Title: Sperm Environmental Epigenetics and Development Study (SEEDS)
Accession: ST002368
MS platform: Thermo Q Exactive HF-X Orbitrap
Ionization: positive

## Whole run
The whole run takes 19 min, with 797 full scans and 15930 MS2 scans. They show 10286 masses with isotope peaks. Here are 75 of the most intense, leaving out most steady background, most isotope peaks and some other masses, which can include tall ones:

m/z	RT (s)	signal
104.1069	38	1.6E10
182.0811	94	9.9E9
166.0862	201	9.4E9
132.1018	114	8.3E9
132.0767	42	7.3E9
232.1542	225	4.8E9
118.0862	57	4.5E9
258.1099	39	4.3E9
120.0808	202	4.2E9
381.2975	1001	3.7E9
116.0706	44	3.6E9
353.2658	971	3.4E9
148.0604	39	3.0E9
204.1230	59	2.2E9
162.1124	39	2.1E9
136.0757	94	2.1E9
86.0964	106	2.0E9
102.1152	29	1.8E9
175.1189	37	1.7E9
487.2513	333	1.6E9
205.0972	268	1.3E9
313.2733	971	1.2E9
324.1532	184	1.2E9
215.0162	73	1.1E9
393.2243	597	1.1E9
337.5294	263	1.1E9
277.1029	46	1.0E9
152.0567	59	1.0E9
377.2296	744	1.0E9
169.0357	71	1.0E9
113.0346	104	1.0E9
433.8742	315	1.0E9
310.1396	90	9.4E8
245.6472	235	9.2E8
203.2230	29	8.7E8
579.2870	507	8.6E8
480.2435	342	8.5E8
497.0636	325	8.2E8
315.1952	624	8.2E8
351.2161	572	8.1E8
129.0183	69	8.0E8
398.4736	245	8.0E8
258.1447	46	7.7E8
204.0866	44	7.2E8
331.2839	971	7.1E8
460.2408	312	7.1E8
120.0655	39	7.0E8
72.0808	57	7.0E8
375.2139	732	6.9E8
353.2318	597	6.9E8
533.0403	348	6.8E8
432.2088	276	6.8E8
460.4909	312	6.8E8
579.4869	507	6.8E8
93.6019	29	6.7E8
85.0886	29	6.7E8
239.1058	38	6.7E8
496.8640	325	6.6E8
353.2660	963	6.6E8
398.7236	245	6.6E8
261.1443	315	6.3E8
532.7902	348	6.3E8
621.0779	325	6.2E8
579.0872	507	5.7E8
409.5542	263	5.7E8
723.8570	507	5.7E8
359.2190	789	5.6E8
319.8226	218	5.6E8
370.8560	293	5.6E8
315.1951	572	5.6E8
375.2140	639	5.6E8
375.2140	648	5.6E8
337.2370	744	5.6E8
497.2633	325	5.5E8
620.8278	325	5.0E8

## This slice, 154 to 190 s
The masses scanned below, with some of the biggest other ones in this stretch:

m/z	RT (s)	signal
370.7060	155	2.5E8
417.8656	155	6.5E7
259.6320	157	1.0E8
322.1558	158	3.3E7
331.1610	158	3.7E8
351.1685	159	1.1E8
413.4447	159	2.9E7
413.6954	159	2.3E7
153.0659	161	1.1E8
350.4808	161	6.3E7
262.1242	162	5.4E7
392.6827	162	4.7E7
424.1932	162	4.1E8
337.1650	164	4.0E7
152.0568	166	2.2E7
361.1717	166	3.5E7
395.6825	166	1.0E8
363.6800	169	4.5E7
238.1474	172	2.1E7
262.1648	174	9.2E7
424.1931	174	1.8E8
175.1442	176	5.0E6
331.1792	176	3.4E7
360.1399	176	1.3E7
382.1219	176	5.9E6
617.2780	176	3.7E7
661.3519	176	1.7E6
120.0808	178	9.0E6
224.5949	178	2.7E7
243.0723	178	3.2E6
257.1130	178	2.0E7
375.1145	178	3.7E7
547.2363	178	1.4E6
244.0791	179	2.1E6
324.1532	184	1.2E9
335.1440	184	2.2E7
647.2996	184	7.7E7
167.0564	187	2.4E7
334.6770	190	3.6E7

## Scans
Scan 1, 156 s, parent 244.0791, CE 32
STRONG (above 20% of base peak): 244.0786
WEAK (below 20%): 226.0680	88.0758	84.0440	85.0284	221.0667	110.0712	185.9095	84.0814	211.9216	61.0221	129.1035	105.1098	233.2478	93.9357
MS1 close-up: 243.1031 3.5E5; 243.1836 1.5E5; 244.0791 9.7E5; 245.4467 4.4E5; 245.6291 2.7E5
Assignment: C8H15NNaO6+; most likely C8H15NO6 as [M+Na]+. No structure assigned. Class: Organooxygen compounds.
Structure candidates for C8H15NO6 [M+Na]+, most likely first:
  N-acetylglucosamine, CC(=O)NC1C(O)OC(CO)C(O)C1O (0.10)
  not listed (0.90)
Peaks:
  244.0786 = C8H15NNaO6+ precursor
  226.0680 = C8H13NNaO5+ (loss of H2O)
  88.0758 = C4H10NO+
  85.0284 = C4H5O2+
  84.0814 = C5H10N+
  84.0440 = C4H6NO+

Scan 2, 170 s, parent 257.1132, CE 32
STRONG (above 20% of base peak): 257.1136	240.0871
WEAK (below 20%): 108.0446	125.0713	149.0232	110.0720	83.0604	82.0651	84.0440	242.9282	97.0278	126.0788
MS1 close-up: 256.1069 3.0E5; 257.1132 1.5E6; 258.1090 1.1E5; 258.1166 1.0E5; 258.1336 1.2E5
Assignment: Ion formula C11H17N2O5+; adduct and structure open.
Peaks:
  257.1136 = C11H17N2O5+ precursor
  240.0871 = C11H14NO5+ (loss of NH3)
  149.0232 = C8H5O3+
  125.0713 = C6H9N2O+
  108.0446 = C6H6NO+
  97.0278 = C5H5O2+
  84.0440 = C4H6NO+
  83.0604 = C4H7N2+
  82.0651 = C5H8N+

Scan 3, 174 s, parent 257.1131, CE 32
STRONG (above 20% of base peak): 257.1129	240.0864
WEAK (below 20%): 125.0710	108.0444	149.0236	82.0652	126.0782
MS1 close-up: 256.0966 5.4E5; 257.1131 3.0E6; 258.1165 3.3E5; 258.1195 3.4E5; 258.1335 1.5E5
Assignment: Ion formula C11H17N2O5+; adduct and structure open.
Peaks:
  257.1129 = C11H17N2O5+ precursor
  240.0864 = C11H14NO5+ (loss of NH3)
  149.0236 = C8H5O3+
  125.0710 = C6H9N2O+
  108.0444 = C6H6NO+
  82.0652 = C5H8N+

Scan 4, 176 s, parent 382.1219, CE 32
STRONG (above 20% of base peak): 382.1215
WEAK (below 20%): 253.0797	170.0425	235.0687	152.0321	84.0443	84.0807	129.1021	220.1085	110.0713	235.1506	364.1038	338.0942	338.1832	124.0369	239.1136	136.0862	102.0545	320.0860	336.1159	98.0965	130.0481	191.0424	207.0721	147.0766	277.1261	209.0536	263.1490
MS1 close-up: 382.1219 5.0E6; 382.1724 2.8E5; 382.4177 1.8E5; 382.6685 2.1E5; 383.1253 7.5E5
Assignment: C14H21N3NaO8+; most likely C14H21N3O8 as [M+Na]+. No structure assigned.
Structure candidates for C14H21N3O8 [M+Na]+, most likely first:
  CC(O)C(NC(=O)C1CCC(=O)N1)C(=O)NC(CCC(=O)O)C(=O)O (in silico) (0.15)
  CC=C(NC(=O)C(NC=O)C(C)O)C(=O)NC(CCC(=O)O)C(=O)O (in silico) (0.03)
  not listed (0.82)
Peaks:
  382.1215 = C14H21N3NaO8+ precursor
  336.1159 = C13H19N3NaO6+ (loss of CH2O2)
  320.0860 = C12H15N3NaO6+ (loss of C2H6O2)
  253.0797 = C9H14N2NaO5+
  239.1136 = C9H19O7+
  235.0687 = C9H12N2NaO4+
  220.1085 = C11H14N3O2+
  209.0536 = C7H10N2NaO4+
  191.0424 = C7H8N2NaO3+
  170.0425 = C5H9NNaO4+
  152.0321 = C5H7NNaO3+
  147.0766 = C5H11N2O3+
  130.0481 = C3H9NNaO3+
  129.1021 = C6H13N2O+
  124.0369 = C4H7NNaO2+
  110.0713 = C5H8N3+
  102.0545 = C4H8NO2+
  98.0965 = C6H12N+
  84.0807 = C5H10N+
  84.0443 = C4H6NO+

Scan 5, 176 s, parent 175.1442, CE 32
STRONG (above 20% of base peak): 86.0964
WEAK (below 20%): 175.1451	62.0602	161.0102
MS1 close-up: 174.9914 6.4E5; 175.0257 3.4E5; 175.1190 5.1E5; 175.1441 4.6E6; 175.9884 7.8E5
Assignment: C8H19N2O2+; most likely C8H18N2O2 as [M+H]+. No structure assigned. Class: Carboxylic acids and derivatives.
Structure candidates for C8H18N2O2 [M+H]+, most likely first:
  2-aminoethyl (2S)-2-amino-4-methylpentanoate, CC(C)CC(N)C(=O)OCCN (0.36)
  2-amino-N-(2-hydroxyethyl)-4-methylpentanamide, CC(C)CC(N)C(=O)NCCO (0.05)
  2-aminoethyl (2S,3S)-2-amino-3-methylpentanoate, CCC(C)C(N)C(=O)OCCN (0.03)
  not listed (0.56)
Peaks:
  175.1451 = C8H19N2O2+ precursor
  86.0964 = C5H12N+ (loss of C3H7NO2)
  62.0602 = C2H8NO+

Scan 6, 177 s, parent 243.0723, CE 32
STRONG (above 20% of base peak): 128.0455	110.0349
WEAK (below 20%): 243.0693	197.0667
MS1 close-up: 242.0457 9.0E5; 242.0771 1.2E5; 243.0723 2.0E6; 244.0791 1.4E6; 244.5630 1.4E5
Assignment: Ion formula C8H11N4O5+; adduct and structure open. Class: Carboxylic acids and derivatives.
Peaks:
  197.0667 = C7H9N4O3+ (loss of CH2O2)
  128.0455 = C4H6N3O2+
  110.0349 = C4H4N3O+

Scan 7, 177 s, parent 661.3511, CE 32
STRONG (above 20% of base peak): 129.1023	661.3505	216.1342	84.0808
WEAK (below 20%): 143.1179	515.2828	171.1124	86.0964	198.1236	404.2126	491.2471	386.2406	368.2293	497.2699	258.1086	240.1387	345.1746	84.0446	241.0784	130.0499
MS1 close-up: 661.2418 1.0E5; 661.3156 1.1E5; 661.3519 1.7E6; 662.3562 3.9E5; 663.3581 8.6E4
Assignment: C27H49N8O11+; most likely C27H48N8O11 as [M+H]+. No structure assigned. Class: Carboxylic acids and derivatives.
Peaks:
  661.3505 = C27H49N8O11+ precursor
  515.2828 = C22H39N6O8+
  491.2471 = C19H35N6O9+
  404.2126 = C15H34NO11+
  386.2406 = C17H32N5O5+
  258.1086 = C10H16N3O5+
  240.1387 = C16H18NO+
  216.1342 = C9H18N3O3+
  198.1236 = C9H16N3O2+
  171.1124 = C8H15N2O2+
  143.1179 = C7H15N2O+
  130.0499 = C5H8NO3+
  129.1023 = C6H13N2O+
  86.0964 = C5H12N+
  84.0808 = C5H10N+
  84.0446 = C4H6NO+

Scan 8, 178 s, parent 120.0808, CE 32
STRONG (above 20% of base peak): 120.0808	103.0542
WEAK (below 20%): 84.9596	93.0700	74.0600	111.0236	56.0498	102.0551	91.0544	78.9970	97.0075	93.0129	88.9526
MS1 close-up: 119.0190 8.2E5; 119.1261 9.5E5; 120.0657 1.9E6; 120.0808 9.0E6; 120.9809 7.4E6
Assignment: Ion formula C8H10N+; adduct and structure open.
Peaks:
  120.0808 = C8H10N+ precursor
  103.0542 = C8H7+ (loss of NH3)
  93.0700 = C7H9+ (loss of HCN)
  91.0544 = C7H7+ (loss of CH3N)
  56.0498 = C3H6N+ (loss of C5H4)

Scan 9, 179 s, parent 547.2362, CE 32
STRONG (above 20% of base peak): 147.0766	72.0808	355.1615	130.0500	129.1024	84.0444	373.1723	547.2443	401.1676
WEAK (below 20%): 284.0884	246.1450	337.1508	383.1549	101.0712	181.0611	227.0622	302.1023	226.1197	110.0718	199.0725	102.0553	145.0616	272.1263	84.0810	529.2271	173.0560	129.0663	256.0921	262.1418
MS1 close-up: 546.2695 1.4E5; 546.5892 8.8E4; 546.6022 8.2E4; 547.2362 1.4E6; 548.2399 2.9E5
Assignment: C21H35N6O11+; most likely C21H34N6O11 as [M+H]+. No structure assigned. Class: Polypeptides.
Structure candidates for C21H34N6O11 [M+H]+, most likely first:
  CC(C)C(NC(=O)CNC(=O)C(CC(=O)O)NC(=O)C(N)CCC(=O)O)C(=O)NC(CCC(N)=O)C(=O)O (in silico) (0.13)
  not listed (0.87)
Peaks:
  529.2271 = C21H33N6O10+ (loss of H2O)
  401.1676 = C16H25N4O8+
  373.1723 = C15H25N4O7+
  355.1615 = C15H23N4O6+
  284.0884 = C11H14N3O6+
  256.0921 = C10H14N3O5+
  246.1450 = C10H20N3O4+
  227.0622 = C4H11N4O7+
  226.1197 = C10H16N3O3+
  199.0725 = C9H7N6+
  181.0611 = C8H9N2O3+
  173.0560 = C6H9N2O4+
  147.0766 = C5H11N2O3+
  145.0616 = C5H9N2O3+
  130.0500 = C5H8NO3+
  129.1024 = C6H13N2O+
  129.0663 = C5H9N2O2+
  110.0718 = C5H8N3+
  102.0553 = C4H8NO2+
  101.0712 = C4H9N2O+
  84.0810 = C5H10N+
  84.0444 = C4H6NO+
  72.0808 = C4H10N+

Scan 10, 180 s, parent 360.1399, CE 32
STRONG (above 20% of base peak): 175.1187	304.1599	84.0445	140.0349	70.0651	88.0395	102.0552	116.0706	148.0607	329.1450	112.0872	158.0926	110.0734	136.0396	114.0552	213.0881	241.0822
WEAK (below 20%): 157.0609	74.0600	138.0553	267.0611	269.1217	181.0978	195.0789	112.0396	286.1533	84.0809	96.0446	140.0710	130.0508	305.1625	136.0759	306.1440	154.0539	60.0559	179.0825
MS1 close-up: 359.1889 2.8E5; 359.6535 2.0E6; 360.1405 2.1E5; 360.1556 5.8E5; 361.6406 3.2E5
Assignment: Appears at about the same time as scan 4, and the two masses fit one molecule, C14H21N3O8, as [M+Na]+ there and [M+H]+ here. The ion is then C14H22N3O8+.
Structure candidates, most likely first:
  CC(O)C(NC(=O)C1CCC(=O)N1)C(=O)NC(CCC(=O)O)C(=O)O as [M+H]+ (in silico) (0.15)
  Glu-Thr-Glu, CC(O)C(NC(=O)C(N)CCC(=O)O)C(=O)NC(CCC(=O)O)C(=O)O as [M+H-H2O]+ (0.05)
  not listed (0.80)
Peaks:
  286.1533 = C13H22N2O5+•
  267.0611 = C11H11N2O6+
  241.0822 = C10H13N2O5+
  195.0789 = C12H9N3+•
  181.0978 = C9H13N2O2+
  179.0825 = C9H11N2O2+
  158.0926 = C6H12N3O2+
  157.0609 = C6H9N2O3+
  148.0607 = C5H10NO4+
  140.0710 = C7H10NO2+
  140.0349 = C6H6NO3+
  138.0553 = C7H8NO2+
  136.0759 = C8H10NO+
  136.0396 = C7H6NO2+
  130.0508 = C5H8NO3+
  116.0706 = C5H10NO2+
  114.0552 = C5H8NO2+
  112.0872 = C5H10N3+
  112.0396 = C5H6NO2+
  102.0552 = C4H8NO2+
  96.0446 = C5H6NO+
  88.0395 = C3H6NO2+
  84.0809 = C5H10N+
  84.0445 = C4H6NO+
  74.0600 = C3H8NO+
  70.0651 = C4H8N+

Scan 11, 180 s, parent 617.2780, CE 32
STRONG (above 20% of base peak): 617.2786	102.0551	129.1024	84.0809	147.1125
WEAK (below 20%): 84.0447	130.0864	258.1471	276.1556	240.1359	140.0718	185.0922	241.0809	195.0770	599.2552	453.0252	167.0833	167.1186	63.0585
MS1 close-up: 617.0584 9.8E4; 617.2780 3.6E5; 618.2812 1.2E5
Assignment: C25H41N6O12+; most likely C25H40N6O12 as [M+H]+. No structure assigned.
Structure candidates for C25H40N6O12 [M+H]+, most likely first:
  CC(O)C(NC(=O)C1CCC(=O)N1)C(=O)NC(CCC(=O)O)C(=O)NC(CCC(=O)O)C(=O)NC(CCCCN)C(=O)O (in silico) (0.21)
  not listed (0.79)
Peaks:
  617.2786 = C25H41N6O12+ precursor
  276.1556 = C11H22N3O5+
  241.0809 = C8H11N5O4+•
  240.1359 = C13H20O4+•
  195.0770 = C9H11N2O3+
  185.0922 = C8H13N2O3+
  167.1186 = C9H15N2O+
  147.1125 = C6H15N2O2+
  130.0864 = C6H12NO2+
  129.1024 = C6H13N2O+
  102.0551 = C4H8NO2+
  84.0809 = C5H10N+
  84.0447 = C4H6NO+

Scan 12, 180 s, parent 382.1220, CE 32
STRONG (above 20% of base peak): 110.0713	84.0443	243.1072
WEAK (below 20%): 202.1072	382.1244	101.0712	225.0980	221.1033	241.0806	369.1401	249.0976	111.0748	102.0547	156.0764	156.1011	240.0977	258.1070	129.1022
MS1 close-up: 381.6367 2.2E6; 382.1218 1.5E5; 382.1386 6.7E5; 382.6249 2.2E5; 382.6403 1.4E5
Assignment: Low-mass fragments fit 110.0713 C5H8N3+, 102.0547 C4H8NO2+, 101.0712 C4H9N2O+, 84.0443 C4H6NO+. Formula: undetermined. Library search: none. The spectrum may be mixed.

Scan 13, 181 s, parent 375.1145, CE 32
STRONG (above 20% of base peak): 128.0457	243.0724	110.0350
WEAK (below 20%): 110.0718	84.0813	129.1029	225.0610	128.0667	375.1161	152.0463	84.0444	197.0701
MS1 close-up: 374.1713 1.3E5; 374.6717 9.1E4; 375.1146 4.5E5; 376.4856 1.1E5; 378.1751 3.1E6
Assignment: [M+H]+ of C13H18N4O9, probably Nc1c(C(=O)NC(CC(=O)O)C(=O)O)ncn1C1OC(CO)C(O)C1O. Class: Purine nucleosides.
Structure candidates for C13H18N4O9 [M+H]+, most likely first:
  Nc1c(C(=O)NC(CC(=O)O)C(=O)O)ncn1C1OC(CO)C(O)C1O (0.73)
  not listed (0.27)
Peaks:
  375.1161 = C13H19N4O9+ precursor
  243.0724 = C8H11N4O5+ from *n1cnc(C(=O)NC(CC(=O)O)C(=O)O)c1N
  197.0701 = C12H9N2O+
  152.0463 = C6H6N3O2+
  129.1029 = C6H13N2O+
  128.0457 = C4H6N3O2+
  110.0718 = C5H8N3+
  110.0350 = C4H4N3O+
  84.0813 = C5H10N+
  84.0444 = C4H6NO+

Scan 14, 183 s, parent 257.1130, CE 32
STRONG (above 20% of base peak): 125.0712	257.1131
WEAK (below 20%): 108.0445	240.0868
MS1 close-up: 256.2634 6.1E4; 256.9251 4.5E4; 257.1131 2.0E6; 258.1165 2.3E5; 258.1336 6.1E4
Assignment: Ion formula C11H17N2O5+; adduct and structure open.
Peaks:
  257.1131 = C11H17N2O5+ precursor
  240.0868 = C11H14NO5+ (loss of NH3)
  125.0712 = C6H9N2O+
  108.0445 = C6H6NO+

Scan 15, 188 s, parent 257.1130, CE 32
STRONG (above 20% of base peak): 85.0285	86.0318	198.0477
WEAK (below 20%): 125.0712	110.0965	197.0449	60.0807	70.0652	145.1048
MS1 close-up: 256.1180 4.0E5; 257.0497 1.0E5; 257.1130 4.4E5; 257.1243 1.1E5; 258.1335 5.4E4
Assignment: Neutral losses: C5H8O4 to 125.0712. Low-mass fragments fit 125.0712 C6H9N2O+, 110.0965 C7H12N+, 85.0285 C4H5O2+, 60.0807 C3H10N+. Formula: undetermined. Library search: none.

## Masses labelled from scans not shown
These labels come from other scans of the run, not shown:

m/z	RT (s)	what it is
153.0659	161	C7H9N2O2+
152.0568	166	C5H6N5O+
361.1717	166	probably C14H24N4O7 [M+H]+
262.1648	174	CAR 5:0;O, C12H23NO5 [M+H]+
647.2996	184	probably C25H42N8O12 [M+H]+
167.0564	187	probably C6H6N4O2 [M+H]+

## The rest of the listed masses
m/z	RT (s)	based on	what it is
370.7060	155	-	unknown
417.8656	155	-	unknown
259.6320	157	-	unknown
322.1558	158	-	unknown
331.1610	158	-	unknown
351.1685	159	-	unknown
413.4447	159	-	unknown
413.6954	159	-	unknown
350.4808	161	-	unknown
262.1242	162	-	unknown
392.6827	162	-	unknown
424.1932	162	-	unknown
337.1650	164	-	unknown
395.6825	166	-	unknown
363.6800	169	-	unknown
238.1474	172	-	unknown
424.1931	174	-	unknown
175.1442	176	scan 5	probably C8H18N2O2 [M+H]+
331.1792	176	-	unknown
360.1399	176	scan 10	probably C14H21N3O8 [M+H]+ (the spectrum may be mixed)
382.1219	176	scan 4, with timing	probably [M+Na]+ of the molecule that gives 360.1399 (C14H21N3O8)
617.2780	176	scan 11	probably C25H40N6O12 [M+H]+
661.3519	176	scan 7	probably C27H48N8O11 [M+H]+
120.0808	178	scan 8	C8H10N+
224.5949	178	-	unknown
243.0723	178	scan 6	C8H11N4O5+
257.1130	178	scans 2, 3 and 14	C11H17N2O5+
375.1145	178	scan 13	likely Nc1c(C(=O)NC(CC(=O)O)C(=O)O)ncn1C1OC(CO)C(O)C1O, C13H18N4O9 [M+H]+
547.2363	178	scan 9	probably C21H34N6O11 [M+H]+
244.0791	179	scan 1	probably C8H15NO6 [M+Na]+
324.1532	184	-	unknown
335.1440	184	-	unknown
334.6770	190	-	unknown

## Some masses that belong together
- At 176 s, 2 masses probably come from one molecule, C14H21N3O8: 360.1399 [M+H]+ and 382.1219 [M+Na]+.